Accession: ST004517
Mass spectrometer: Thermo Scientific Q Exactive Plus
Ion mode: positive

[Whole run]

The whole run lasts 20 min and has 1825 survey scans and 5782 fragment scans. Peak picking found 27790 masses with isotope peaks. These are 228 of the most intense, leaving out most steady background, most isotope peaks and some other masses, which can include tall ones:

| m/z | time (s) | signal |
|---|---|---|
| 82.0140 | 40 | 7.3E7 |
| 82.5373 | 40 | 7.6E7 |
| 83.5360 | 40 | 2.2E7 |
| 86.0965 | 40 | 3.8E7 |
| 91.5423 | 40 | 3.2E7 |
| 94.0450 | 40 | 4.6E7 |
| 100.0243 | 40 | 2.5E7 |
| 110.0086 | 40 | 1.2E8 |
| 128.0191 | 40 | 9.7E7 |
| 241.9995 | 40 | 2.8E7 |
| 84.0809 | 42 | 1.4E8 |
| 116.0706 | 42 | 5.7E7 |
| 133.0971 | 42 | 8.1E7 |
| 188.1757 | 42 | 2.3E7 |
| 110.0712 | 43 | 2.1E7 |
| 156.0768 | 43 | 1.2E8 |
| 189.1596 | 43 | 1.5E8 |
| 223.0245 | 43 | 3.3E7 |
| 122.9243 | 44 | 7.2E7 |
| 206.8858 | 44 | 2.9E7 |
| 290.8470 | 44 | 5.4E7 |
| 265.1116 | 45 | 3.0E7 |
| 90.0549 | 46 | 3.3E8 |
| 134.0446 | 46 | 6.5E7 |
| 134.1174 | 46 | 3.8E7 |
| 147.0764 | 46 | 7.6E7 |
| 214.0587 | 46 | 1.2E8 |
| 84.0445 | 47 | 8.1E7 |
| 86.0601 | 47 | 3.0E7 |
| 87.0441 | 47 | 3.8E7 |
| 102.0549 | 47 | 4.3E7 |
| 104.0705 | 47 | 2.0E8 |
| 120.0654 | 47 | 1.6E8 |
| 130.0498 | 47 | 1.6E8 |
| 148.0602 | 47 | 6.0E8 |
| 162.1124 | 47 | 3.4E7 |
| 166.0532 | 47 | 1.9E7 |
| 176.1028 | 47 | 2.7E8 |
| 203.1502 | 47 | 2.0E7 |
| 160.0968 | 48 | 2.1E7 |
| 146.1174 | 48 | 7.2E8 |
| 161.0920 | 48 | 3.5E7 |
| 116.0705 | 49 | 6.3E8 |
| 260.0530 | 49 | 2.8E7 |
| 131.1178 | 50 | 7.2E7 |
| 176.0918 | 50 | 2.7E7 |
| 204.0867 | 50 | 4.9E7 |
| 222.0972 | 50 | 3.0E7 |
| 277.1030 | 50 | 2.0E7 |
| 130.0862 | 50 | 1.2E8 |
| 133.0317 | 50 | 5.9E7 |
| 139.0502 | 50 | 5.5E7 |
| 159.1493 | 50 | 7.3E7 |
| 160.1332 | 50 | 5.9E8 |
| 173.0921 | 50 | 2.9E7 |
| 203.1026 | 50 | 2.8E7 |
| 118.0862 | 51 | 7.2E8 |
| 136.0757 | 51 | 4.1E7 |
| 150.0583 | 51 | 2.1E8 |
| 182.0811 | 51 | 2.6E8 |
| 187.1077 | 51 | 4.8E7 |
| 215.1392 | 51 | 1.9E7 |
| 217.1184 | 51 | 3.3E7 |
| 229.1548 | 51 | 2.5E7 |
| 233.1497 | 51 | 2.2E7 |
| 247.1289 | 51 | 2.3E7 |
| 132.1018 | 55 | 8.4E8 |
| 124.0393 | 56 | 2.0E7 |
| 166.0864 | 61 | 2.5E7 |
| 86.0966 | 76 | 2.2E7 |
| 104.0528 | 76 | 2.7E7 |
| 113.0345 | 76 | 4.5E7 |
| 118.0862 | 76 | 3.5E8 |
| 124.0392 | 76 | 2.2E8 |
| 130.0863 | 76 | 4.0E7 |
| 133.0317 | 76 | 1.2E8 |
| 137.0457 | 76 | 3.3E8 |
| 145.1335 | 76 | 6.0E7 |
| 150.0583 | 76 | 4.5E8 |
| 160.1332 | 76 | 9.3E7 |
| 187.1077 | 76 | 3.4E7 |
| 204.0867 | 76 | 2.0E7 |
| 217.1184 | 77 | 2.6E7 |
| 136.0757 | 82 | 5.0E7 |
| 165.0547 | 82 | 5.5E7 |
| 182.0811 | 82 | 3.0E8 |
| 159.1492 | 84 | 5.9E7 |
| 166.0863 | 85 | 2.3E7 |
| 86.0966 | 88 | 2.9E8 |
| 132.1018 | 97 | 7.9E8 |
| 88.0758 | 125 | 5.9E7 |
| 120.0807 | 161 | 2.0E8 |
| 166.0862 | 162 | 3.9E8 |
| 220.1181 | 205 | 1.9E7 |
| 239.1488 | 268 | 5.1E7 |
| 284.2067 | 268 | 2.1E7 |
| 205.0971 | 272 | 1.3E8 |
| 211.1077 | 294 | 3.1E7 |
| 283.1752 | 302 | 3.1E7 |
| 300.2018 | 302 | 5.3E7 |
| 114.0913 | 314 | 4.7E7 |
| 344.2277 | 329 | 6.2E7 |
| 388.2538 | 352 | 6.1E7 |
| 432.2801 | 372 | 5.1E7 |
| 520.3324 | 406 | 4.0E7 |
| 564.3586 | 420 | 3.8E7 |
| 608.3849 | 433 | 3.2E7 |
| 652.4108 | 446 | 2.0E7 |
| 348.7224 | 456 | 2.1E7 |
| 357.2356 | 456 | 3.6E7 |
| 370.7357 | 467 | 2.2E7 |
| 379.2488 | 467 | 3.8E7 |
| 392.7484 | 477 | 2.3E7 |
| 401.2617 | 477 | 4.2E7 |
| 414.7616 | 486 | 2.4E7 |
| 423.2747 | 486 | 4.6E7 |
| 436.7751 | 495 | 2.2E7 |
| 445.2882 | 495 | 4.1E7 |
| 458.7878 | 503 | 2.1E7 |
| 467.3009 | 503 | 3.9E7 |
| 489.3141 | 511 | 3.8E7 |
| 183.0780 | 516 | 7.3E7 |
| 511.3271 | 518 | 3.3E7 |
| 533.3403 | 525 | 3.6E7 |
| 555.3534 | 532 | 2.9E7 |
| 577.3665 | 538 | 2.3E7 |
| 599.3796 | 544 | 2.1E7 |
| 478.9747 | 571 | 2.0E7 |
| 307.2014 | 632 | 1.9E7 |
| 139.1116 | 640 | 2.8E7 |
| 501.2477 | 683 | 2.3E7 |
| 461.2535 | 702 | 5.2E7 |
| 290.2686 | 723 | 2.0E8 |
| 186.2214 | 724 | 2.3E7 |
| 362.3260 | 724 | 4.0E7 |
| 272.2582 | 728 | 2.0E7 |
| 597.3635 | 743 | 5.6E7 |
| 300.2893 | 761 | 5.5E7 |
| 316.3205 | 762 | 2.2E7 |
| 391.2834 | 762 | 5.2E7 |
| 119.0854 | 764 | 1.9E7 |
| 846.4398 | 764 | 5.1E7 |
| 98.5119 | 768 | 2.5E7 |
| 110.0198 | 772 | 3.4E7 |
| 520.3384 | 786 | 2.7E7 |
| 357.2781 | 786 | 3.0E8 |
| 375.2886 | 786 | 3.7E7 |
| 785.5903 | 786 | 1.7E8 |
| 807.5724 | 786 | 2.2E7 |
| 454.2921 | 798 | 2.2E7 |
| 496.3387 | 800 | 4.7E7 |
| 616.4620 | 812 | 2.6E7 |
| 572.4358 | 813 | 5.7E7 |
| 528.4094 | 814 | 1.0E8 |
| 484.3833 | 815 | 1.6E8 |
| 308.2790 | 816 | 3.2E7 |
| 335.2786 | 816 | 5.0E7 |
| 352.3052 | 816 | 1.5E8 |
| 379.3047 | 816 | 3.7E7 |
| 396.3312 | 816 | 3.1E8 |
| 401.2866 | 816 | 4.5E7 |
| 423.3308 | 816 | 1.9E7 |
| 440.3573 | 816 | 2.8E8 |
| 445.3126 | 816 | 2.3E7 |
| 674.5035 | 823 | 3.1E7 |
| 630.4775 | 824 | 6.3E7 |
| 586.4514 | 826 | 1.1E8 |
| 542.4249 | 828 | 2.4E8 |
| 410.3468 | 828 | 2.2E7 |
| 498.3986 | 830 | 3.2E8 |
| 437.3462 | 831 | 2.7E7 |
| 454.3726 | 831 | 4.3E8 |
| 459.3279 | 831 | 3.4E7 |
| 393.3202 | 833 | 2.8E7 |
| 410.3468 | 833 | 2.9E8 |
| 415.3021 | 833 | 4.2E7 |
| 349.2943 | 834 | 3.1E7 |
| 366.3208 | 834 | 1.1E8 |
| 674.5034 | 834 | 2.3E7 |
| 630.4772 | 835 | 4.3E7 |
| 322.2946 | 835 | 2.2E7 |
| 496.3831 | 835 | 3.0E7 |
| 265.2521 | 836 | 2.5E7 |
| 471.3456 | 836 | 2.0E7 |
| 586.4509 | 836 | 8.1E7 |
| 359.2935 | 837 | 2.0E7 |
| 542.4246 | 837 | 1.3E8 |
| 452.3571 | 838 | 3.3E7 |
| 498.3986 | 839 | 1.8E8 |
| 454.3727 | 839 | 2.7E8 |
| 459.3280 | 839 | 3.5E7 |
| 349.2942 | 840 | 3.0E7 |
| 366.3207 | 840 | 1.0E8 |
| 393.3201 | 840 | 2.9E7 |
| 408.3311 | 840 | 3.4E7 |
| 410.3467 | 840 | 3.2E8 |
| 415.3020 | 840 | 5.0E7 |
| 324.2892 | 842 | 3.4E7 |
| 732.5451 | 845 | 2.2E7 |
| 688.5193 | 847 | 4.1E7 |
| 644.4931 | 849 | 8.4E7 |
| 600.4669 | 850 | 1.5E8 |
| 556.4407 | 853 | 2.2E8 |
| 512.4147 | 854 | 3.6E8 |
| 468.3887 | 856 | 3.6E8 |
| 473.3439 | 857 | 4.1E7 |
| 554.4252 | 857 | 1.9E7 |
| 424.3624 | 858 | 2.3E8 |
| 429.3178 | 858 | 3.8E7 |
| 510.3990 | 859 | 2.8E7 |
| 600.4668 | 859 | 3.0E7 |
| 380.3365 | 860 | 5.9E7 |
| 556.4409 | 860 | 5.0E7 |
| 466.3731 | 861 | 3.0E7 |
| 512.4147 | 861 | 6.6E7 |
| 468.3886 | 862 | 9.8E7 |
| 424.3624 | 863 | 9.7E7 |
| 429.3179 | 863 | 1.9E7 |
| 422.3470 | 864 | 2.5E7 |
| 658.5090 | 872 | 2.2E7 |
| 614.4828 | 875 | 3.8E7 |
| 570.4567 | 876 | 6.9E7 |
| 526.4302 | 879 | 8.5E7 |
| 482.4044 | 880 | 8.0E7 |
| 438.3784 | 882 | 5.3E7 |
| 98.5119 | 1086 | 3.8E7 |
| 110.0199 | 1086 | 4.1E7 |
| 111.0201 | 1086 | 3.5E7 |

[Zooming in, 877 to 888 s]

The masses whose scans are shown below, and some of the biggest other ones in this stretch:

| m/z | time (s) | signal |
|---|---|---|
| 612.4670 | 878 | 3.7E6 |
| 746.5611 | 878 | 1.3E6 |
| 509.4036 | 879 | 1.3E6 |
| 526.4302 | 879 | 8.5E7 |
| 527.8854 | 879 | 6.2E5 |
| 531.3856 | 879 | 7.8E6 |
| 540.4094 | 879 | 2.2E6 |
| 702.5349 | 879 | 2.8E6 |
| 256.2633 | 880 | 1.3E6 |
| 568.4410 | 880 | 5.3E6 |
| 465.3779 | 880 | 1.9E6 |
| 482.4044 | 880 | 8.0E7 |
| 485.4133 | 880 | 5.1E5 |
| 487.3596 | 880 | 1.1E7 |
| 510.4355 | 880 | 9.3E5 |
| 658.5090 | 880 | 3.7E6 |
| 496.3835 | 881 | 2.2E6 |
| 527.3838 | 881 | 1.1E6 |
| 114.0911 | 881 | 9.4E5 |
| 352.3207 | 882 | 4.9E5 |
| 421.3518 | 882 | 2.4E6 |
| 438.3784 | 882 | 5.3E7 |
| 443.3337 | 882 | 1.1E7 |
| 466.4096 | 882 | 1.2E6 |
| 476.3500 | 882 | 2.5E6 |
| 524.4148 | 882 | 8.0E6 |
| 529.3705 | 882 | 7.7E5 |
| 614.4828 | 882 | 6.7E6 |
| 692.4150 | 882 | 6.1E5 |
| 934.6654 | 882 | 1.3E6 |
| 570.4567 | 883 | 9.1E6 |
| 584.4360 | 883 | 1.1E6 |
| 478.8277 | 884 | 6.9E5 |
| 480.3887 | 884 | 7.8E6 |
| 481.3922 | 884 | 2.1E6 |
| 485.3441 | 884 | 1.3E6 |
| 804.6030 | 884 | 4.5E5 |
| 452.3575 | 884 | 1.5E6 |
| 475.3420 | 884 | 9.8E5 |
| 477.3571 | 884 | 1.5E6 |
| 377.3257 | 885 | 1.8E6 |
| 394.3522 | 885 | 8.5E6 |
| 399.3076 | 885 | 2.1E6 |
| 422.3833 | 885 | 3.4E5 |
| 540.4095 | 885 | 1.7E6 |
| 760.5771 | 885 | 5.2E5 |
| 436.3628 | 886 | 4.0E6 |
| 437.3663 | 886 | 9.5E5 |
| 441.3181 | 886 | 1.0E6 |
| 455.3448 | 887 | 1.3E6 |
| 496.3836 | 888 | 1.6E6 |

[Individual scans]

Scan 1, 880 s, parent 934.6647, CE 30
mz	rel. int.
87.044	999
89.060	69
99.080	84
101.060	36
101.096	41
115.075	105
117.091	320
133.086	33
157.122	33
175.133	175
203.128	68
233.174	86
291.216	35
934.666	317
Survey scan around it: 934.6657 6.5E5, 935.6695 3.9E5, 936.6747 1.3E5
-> Fragments with one fitting formula: 117.091 C6H13O2+, 115.075 C6H11O2+, 99.080 C6H11O+, 89.060 C4H9O2+, 87.044 C4H7O2+.

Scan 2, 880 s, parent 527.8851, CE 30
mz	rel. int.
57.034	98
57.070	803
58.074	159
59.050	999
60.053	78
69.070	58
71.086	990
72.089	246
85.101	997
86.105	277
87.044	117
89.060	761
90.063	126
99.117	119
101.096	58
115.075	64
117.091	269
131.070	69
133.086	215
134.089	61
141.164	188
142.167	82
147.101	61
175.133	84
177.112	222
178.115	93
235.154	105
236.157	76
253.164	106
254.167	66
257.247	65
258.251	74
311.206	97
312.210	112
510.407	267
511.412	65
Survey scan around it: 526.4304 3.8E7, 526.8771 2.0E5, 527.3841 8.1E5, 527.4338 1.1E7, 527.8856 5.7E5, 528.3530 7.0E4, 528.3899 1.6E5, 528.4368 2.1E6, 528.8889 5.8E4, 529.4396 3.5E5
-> Fragments with one fitting formula: 147.101 C7H15O3+, 141.164 C10H21+, 117.091 C6H13O2+, 115.075 C6H11O2+, 101.096 C6H13O+, 99.117 C7H15+, 89.060 C4H9O2+, 87.044 C4H7O2+, 85.101 C6H13+, 71.086 C5H11+, 69.070 C5H9+, 59.050 C3H7O+, 57.070 C4H9+, 57.034 C3H5O+. Possible markers: 89.060 (polyethylene glycol unit). The spectrum may be mixed.

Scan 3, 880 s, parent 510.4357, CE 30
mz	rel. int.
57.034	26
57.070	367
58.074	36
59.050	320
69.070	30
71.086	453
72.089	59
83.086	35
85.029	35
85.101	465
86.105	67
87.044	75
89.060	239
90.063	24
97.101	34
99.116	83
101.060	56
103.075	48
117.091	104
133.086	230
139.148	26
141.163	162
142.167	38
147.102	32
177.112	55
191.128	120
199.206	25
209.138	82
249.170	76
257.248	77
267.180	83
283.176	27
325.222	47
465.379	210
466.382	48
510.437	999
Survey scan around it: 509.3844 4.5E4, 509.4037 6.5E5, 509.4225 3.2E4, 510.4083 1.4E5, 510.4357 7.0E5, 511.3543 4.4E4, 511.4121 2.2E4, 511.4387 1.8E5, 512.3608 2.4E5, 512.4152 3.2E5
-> [M+NH4]+ of C27H56O7; a weak lead is CCCCCCCCCCCCOCC(C)OCC(C)OCC(C)OCCOCCOCCO or something close to it. Likely class: Organooxygen compounds.
Annotated peaks:
- 510.437: C27H60NO7+ precursor
- 465.379: C25H53O7+
- 325.222: C15H33O7+
- 283.176: C12H27O7+
- 267.180: C12H27O6+
- 257.248: C16H33O2+
- 249.170: C12H25O5+
- 209.138: C9H21O5+
- 199.206: C13H27O+
- 191.128: C9H19O4+
- 147.102: C7H15O3+
- 141.163: C10H21+
- 139.148: C10H19+
- 117.091: C6H13O2+
- 103.075: C5H11O2+
- 101.060: C5H9O2+
- 99.116: C7H15+
- 97.101: C7H13+
- 87.044: C4H7O2+
- 85.101: C6H13+
- 85.029: C4H5O2+
- 83.086: C6H11+
- 71.086: C5H11+
- 69.070: C5H9+
- 59.050: C3H7O+
- 57.070: C4H9+
- 57.034: C3H5O+
Chance of each structure for C27H56O7 [M+NH4]+:
- 0.11 CCCCCCCCCCCCOCC(C)OCC(C)OCC(C)OCCOCCOCCO
- 0.89 none of these

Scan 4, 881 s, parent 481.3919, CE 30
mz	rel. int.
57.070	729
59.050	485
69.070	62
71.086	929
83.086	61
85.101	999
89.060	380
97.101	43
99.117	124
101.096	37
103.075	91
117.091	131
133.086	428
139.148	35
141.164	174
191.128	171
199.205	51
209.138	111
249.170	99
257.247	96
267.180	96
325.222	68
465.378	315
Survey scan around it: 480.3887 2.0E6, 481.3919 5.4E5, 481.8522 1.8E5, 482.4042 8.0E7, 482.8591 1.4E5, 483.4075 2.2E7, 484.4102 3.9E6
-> Tentative composition C25H54NO7+. What was isolated is the M+1 isotope of that ion.

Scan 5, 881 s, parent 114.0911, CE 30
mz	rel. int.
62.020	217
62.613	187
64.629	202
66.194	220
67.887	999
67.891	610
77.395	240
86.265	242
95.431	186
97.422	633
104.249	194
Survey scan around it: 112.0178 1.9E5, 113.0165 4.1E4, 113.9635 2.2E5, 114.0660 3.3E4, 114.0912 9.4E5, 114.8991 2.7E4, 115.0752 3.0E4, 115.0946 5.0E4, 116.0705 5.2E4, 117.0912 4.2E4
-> Tentative composition C6H12NO+. Much of the strong signal is not assigned to this ion.

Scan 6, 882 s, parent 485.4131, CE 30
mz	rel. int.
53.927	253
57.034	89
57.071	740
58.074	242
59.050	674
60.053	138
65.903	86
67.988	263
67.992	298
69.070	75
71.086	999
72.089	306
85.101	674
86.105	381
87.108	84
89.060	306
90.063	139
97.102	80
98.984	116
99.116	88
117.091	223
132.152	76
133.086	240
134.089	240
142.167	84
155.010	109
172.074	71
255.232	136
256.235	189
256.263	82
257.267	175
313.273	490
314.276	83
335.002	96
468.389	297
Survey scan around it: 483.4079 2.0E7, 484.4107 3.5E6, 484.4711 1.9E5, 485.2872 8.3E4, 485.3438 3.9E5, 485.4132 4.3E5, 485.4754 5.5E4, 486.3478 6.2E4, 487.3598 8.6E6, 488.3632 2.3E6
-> Fragments with one fitting formula: 117.091 C6H13O2+, 99.116 C7H15+, 97.102 C7H13+, 89.060 C4H9O2+, 85.101 C6H13+, 71.086 C5H11+, 69.070 C5H9+, 59.050 C3H7O+, 57.071 C4H9+. Possible markers: 89.060 (polyethylene glycol unit). The spectrum may be mixed.

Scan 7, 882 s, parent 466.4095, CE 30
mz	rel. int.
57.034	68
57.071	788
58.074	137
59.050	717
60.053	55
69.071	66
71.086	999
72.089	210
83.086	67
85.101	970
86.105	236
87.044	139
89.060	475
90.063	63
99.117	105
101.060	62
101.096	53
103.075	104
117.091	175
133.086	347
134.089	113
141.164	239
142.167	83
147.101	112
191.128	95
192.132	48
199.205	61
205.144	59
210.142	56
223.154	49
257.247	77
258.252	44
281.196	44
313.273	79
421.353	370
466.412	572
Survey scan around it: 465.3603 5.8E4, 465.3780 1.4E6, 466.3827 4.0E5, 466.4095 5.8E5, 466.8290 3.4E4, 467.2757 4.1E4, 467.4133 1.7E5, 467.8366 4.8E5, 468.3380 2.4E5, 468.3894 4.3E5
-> Tentative composition C25H56NO6+.
Annotated peaks:
- 466.412: C25H56NO6+ precursor
- 421.353: C23H49O6+
- 281.196: C13H29O6+
- 223.154: C10H23O5+
- 205.144: C10H21O4+
- 199.205: C13H27O+
- 191.128: C9H19O4+
- 147.101: C7H15O3+
- 141.164: C10H21+
- 117.091: C6H13O2+
- 103.075: C5H11O2+
- 101.096: C6H13O+
- 101.060: C5H9O2+
- 99.117: C7H15+
- 87.044: C4H7O2+
- 85.101: C6H13+
- 83.086: C6H11+
- 71.086: C5H11+
- 69.071: C5H9+
- 59.050: C3H7O+
- 57.071: C4H9+
- 57.034: C3H5O+
Chance of each structure for C25H52O6 [M+NH4]+:
- 0.12 CCCCCCCCCCOCC(C)OCC(C)OCC(C)OCC(C)OCC(C)O (in silico)
- 0.06 CCCCCCCCCCCCOCC(C)OCC(C)OCC(C)OCCOCCO
- 0.04 CCCCCCCCCCOC(C)COC(C)COC(C)COC(C)COC(C)CO
- 0.78 none of these

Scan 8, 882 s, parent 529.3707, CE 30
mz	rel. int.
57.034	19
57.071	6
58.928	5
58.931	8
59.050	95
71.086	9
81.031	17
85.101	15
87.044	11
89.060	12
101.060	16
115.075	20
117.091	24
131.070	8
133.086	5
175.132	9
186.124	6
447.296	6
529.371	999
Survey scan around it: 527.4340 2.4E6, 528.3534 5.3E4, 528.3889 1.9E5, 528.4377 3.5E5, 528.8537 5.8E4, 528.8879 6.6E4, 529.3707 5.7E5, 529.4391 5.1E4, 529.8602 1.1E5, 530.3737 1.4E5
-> Fragments with one fitting formula: 131.070 C6H11O3+, 117.091 C6H13O2+, 115.075 C6H11O2+, 101.060 C5H9O2+, 89.060 C4H9O2+, 87.044 C4H7O2+, 85.101 C6H13+, 71.086 C5H11+, 59.050 C3H7O+, 57.071 C4H9+, 57.034 C3H5O+. Ranked ion formulas (unconfirmed): C27H54NaO8+, score 0.34.

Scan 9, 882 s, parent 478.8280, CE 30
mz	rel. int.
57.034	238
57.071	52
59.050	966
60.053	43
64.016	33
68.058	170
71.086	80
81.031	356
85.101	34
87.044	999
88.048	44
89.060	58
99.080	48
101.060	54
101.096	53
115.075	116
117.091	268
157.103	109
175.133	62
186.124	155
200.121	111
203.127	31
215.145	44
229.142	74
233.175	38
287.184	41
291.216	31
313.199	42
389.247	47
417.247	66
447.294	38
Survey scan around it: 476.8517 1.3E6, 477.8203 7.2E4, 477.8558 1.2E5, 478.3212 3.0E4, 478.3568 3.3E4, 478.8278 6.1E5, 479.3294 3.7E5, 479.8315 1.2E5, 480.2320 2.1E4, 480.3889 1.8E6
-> Fragments with one fitting formula: 117.091 C6H13O2+, 115.075 C6H11O2+, 101.096 C6H13O+, 101.060 C5H9O2+, 89.060 C4H9O2+, 87.044 C4H7O2+, 71.086 C5H11+, 59.050 C3H7O+, 57.071 C4H9+, 57.034 C3H5O+.

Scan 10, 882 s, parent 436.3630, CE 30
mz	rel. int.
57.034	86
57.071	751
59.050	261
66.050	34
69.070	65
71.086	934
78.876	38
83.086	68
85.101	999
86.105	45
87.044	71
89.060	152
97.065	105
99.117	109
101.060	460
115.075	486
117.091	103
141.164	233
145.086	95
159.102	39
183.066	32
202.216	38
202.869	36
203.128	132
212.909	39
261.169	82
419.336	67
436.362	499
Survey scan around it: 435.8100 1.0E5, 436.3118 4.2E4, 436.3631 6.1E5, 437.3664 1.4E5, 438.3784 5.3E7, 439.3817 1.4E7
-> Likely formula C23H46O6 ([M+NH4]+, ion C23H50NO6+).
Annotated peaks:
- 436.362: C23H50NO6+ precursor
- 419.336: C23H47O6+
- 203.128: C10H19O4+
- 145.086: C7H13O3+
- 141.164: C10H21+
- 117.091: C6H13O2+
- 115.075: C6H11O2+
- 101.060: C5H9O2+
- 99.117: C7H15+
- 97.065: C6H9O+
- 87.044: C4H7O2+
- 85.101: C6H13+
- 83.086: C6H11+
- 71.086: C5H11+
- 69.070: C5H9+
- 59.050: C3H7O+
- 57.071: C4H9+
- 57.034: C3H5O+

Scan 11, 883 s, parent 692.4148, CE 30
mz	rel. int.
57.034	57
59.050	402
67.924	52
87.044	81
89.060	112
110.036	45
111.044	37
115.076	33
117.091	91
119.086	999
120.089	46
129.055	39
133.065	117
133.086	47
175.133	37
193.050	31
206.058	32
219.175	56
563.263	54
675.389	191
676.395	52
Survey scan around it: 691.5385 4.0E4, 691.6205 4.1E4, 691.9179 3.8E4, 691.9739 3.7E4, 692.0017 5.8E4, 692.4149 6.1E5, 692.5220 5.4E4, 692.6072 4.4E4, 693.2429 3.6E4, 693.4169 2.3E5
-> Mass differences fit NH3 to 675.389. Ranked ion formulas (unconfirmed): C41H58NO8+, score 0.57. Under C41H58NO8+: fragments: 675.389 C41H55O8+, 563.263 C33H39O8+, 219.175 C15H23O+, 133.065 C9H9O+, 119.086 C9H11+, 117.091 C6H13O2+, 87.044 C4H7O2+, 59.050 C3H7O+, 57.034 C3H5O+.

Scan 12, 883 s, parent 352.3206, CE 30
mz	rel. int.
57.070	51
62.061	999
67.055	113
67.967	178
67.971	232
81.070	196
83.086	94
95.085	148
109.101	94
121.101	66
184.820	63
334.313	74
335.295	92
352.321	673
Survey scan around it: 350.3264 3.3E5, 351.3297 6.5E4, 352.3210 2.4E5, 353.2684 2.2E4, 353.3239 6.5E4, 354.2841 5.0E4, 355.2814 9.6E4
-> NAE 20:2, C22H41NO2, [M+H]+; N-acylethanolamine by its class-specific fragments.
Annotated peaks:
- 352.321: C22H42NO2+ precursor
- 335.295: C22H39O2+
- 121.101: C9H13+
- 109.101: C8H13+
- 95.085: C7H11+
- 83.086: C6H11+
- 81.070: C6H9+
- 67.055: C5H7+
- 62.061: C2H8NO+
- 57.070: C4H9+

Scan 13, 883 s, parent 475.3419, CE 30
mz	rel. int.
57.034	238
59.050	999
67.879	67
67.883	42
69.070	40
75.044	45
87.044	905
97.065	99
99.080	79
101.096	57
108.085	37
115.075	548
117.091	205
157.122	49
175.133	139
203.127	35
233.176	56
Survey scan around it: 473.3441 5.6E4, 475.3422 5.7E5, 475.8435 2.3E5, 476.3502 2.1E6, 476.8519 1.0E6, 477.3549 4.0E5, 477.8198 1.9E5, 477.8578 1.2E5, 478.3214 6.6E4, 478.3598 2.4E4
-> Ranked ion formulas (unconfirmed): C29H47O5+, score 0.89. Under C29H47O5+: fragments: 233.176 C12H25O4+, 175.133 C9H19O3+, 157.122 C9H17O2+, 117.091 C6H13O2+, 115.075 C6H11O2+, 101.096 C6H13O+, 99.080 C6H11O+, 97.065 C6H9O+, 87.044 C4H7O2+, 75.044 C3H7O2+, 59.050 C3H7O+, 57.034 C3H5O+.

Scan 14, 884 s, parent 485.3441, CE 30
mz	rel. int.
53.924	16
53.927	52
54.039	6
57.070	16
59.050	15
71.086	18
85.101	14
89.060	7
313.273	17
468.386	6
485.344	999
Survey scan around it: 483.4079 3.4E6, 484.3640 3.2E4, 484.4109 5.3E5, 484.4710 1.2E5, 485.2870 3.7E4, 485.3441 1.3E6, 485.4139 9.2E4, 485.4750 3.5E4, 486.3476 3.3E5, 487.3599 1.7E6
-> Tentative composition C25H50NaO7+. This ion alone may not settle the call.
Annotated peaks:
- 485.344: C25H50NaO7+ precursor
- 313.273: C19H37O3+
- 85.101: C6H13+
- 71.086: C5H11+
- 59.050: C3H7O+
- 57.070: C4H9+

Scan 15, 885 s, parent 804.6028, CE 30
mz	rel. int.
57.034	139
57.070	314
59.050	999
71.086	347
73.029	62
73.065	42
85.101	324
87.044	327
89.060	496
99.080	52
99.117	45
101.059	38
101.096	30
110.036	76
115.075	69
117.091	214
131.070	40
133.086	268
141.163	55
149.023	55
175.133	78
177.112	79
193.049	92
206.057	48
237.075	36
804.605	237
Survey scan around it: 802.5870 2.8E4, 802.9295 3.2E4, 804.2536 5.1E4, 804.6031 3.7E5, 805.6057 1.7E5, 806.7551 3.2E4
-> Likely formula C40H82O14 ([M+NH4]+, ion C40H86NO14+).
Annotated peaks:
- 804.605: C40H86NO14+ precursor
- 193.049: C10H9O4+
- 177.112: C8H17O4+
- 175.133: C9H19O3+
- 149.023: C8H5O3+
- 141.163: C10H21+
- 117.091: C6H13O2+
- 115.075: C6H11O2+
- 99.117: C7H15+
- 99.080: C6H11O+
- 89.060: C4H9O2+
- 87.044: C4H7O2+
- 85.101: C6H13+
- 73.065: C4H9O+
- 73.029: C3H5O2+
- 71.086: C5H11+
- 59.050: C3H7O+
- 57.070: C4H9+
- 57.034: C3H5O+
Chance of each structure for C40H82O14 [M+NH4]+:
- 0.15 CCCCCCCCCCOCC(C)OCC(C)OCC(C)OCC(C)OCCOCCOCCOCCOCCOCCOCCOCCOCCO (in silico)
- 0.85 none of these

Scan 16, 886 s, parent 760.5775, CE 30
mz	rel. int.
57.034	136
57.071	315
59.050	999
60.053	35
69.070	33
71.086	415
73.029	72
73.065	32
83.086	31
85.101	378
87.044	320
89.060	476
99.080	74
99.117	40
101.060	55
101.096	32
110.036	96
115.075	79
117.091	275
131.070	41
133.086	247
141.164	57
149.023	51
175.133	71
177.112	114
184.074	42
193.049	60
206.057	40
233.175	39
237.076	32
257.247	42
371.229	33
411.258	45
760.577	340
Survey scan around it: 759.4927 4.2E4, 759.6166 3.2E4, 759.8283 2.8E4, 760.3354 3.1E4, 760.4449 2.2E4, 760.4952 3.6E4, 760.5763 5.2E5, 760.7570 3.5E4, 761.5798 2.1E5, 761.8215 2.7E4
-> Likely formula C38H78O13 ([M+NH4]+, ion C38H82NO13+).
Annotated peaks:
- 760.577: C38H82NO13+ precursor
- 411.258: C19H39O9+
- 257.247: C16H33O2+
- 193.049: C10H9O4+
- 177.112: C8H17O4+
- 175.133: C9H19O3+
- 149.023: C8H5O3+
- 141.164: C10H21+
- 131.070: C6H11O3+
- 117.091: C6H13O2+
- 115.075: C6H11O2+
- 101.060: C5H9O2+
- 99.080: C6H11O+
- 89.060: C4H9O2+
- 87.044: C4H7O2+
- 85.101: C6H13+
- 73.029: C3H5O2+
- 71.086: C5H11+
- 59.050: C3H7O+
- 57.071: C4H9+
- 57.034: C3H5O+
Chance of each structure for C38H78O13 [M+NH4]+:
- 0.21 CCCCCCCCCCOCC(C)OCC(C)OCC(C)OCC(C)OCCOCCOCCOCCOCCOCCOCCOCCO (in silico)
- 0.79 none of these

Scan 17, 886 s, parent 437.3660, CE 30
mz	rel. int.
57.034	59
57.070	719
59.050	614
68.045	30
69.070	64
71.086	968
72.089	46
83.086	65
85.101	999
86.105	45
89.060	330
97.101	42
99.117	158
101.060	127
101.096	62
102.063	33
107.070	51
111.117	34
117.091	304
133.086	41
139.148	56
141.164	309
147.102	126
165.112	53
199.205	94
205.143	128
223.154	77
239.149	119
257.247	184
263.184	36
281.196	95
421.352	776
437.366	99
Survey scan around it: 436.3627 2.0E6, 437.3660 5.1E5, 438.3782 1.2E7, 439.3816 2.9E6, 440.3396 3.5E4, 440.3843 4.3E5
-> Tentative composition C23H50NO6+. What was isolated is the M+1 isotope of that ion.

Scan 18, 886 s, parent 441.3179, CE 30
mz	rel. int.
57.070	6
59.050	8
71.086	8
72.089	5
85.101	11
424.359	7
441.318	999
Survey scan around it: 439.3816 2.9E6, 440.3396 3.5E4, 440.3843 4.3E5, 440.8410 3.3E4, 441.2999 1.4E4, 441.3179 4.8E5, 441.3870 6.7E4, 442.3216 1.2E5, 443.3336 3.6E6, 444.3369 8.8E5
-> Elutes with scan 10, and the two masses fit one molecule, C23H46O6, as [M+NH4]+ there and [M+Na]+ here. The ion is then C23H46NaO6+.
Annotated peaks:
- 441.318: C23H46NaO6+ precursor
- 85.101: C6H13+
- 71.086: C5H11+
- 59.050: C3H7O+
- 57.070: C4H9+

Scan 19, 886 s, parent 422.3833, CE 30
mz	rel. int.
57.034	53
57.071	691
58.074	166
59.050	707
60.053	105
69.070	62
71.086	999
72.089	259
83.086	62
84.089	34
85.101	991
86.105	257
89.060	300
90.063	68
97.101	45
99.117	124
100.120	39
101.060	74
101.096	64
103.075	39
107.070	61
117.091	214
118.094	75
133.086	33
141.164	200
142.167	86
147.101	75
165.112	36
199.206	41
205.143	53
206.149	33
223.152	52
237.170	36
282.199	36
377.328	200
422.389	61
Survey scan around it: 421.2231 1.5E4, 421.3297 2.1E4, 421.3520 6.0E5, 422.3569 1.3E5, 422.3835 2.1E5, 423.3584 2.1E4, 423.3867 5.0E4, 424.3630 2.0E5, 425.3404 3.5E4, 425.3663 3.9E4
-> Likely formula C23H48O5 ([M+NH4]+, ion C23H52NO5+).
Annotated peaks:
- 422.389: C23H52NO5+ precursor
- 377.328: C21H45O5+
- 205.143: C10H21O4+
- 199.206: C13H27O+
- 147.101: C7H15O3+
- 141.164: C10H21+
- 117.091: C6H13O2+
- 107.070: C4H11O3+
- 101.096: C6H13O+
- 101.060: C5H9O2+
- 99.117: C7H15+
- 97.101: C7H13+
- 85.101: C6H13+
- 83.086: C6H11+
- 71.086: C5H11+
- 69.070: C5H9+
- 59.050: C3H7O+
- 57.071: C4H9+
- 57.034: C3H5O+
Chance of each structure for C23H48O5 [M+NH4]+:
- 0.07 CCCCCCCCCCOCC(C)OCC(C)OCC(C)OCC(C)OC (in silico)
- 0.05 CCCCCCCCCCCCCOCC(C)OCC(C)OCCOCCO
- 0.88 none of these

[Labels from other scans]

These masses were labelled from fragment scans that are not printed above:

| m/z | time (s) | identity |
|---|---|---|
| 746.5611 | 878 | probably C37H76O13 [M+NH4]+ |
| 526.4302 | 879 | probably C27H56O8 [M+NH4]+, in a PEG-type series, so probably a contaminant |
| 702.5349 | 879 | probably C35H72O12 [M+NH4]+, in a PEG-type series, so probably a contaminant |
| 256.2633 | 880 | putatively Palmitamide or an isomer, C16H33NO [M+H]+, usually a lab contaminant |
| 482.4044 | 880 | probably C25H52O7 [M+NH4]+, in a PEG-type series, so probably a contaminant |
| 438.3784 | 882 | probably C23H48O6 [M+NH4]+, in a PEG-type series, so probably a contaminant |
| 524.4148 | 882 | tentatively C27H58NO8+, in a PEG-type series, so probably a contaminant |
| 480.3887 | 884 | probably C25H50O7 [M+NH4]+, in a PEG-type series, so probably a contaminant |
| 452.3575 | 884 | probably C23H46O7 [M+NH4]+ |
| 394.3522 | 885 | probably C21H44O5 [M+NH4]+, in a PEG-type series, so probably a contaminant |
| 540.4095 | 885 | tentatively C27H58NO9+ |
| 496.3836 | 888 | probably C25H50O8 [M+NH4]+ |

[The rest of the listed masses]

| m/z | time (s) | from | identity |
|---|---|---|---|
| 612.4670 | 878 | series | likely a PEG-type polymer or detergent, one of a series 44.026 Da apart in neutral mass |
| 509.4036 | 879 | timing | probably [M+H]+ of the molecule that gives 526.4302 (C27H56O8), in a PEG-type series, so probably a contaminant |
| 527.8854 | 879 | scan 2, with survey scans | probably an isotope peak of 527.3838 |
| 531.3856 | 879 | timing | probably [M+Na]+ of the molecule that gives 526.4302 (C27H56O8), in a PEG-type series, so probably a contaminant |
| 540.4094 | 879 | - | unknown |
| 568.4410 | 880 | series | likely a PEG-type polymer or detergent, one of a series 44.026 Da apart in neutral mass |
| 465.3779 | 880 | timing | probably [M+H]+ of the molecule that gives 482.4044 (C25H52O7), in a PEG-type series, so probably a contaminant |
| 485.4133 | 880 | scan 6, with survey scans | probably an isotope peak of 482.4044 |
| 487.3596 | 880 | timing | probably [M+Na]+ of the molecule that gives 482.4044 (C25H52O7), in a PEG-type series, so probably a contaminant |
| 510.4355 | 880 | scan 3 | tentatively CCCCCCCCCCCCOCC(C)OCC(C)OCC(C)OCCOCCOCCO or an isomer, C27H56O7 [M+NH4]+, usually a lab contaminant |
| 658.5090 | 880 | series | likely a PEG-type polymer or detergent, one of a series 44.026 Da apart in neutral mass |
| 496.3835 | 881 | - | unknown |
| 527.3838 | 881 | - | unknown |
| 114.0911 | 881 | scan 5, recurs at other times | tentatively C6H12NO+ (the spectrum may be mixed) (perhaps background, or a peak's tail) |
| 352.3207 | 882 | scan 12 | NAE 20:2, C22H41NO2 [M+H]+ |
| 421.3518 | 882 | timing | probably [M+H]+ of the molecule that gives 438.3784 (C23H48O6), in a PEG-type series, so probably a contaminant |
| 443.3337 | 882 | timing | probably [M+Na]+ of the molecule that gives 438.3784 (C23H48O6), in a PEG-type series, so probably a contaminant |
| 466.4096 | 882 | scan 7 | tentatively C25H56NO6+ |
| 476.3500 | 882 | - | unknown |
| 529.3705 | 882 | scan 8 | unknown |
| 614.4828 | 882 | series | likely a PEG-type polymer or detergent, one of a series 44.026 Da apart in neutral mass |
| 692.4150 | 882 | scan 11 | unknown |
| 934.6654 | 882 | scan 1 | unknown |
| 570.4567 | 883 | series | likely a PEG-type polymer or detergent, one of a series 44.026 Da apart in neutral mass |
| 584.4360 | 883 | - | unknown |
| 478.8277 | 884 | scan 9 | unknown |
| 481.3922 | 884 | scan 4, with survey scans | probably an isotope peak of 480.3887 |
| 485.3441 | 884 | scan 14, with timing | probably [M+Na]+ of the molecule that gives 480.3887 (C25H50O7), in a PEG-type series, so probably a contaminant |
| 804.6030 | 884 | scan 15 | probably C40H82O14 [M+NH4]+ |
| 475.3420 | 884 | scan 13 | unknown |
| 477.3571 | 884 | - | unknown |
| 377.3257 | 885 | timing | probably [M+H]+ of the molecule that gives 394.3522 (C21H44O5), in a PEG-type series, so probably a contaminant |
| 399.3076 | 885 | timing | probably [M+Na]+ of the molecule that gives 394.3522 (C21H44O5), in a PEG-type series, so probably a contaminant |
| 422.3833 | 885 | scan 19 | probably C23H48O5 [M+NH4]+ |
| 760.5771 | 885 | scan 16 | probably C38H78O13 [M+NH4]+ |
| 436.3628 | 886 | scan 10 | probably C23H46O6 [M+NH4]+, in a PEG-type series, so probably a contaminant |
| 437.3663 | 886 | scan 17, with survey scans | probably an isotope peak of 436.3628 |
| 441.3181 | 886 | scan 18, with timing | probably [M+Na]+ of the molecule that gives 436.3628 (C23H46O6), in a PEG-type series, so probably a contaminant |
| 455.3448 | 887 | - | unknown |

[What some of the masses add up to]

- At 879 s, 3 masses probably come from one molecule, C27H56O8, in a PEG-type series, so probably a contaminant: 526.4302 [M+NH4]+, 509.4036 [M+H]+ and 531.3856 [M+Na]+.
- At 880 s, 3 masses probably come from one molecule, C25H52O7, in a PEG-type series, so probably a contaminant: 482.4044 [M+NH4]+, 465.3779 [M+H]+ and 487.3596 [M+Na]+.
- At 882 s, 3 masses probably come from one molecule, C23H48O6, in a PEG-type series, so probably a contaminant: 438.3784 [M+NH4]+, 421.3518 [M+H]+ and 443.3337 [M+Na]+.
- At 884 s, 2 masses probably come from one molecule, C25H50O7, in a PEG-type series, so probably a contaminant: 480.3887 [M+NH4]+ and 485.3441 [M+Na]+.
- At 885 s, 3 masses probably come from one molecule, C21H44O5, in a PEG-type series, so probably a contaminant: 394.3522 [M+NH4]+, 377.3257 [M+H]+ and 399.3076 [M+Na]+.
- At 886 s, 2 masses probably come from one molecule, C23H46O6, in a PEG-type series, so probably a contaminant: 436.3628 [M+NH4]+ and 441.3181 [M+Na]+.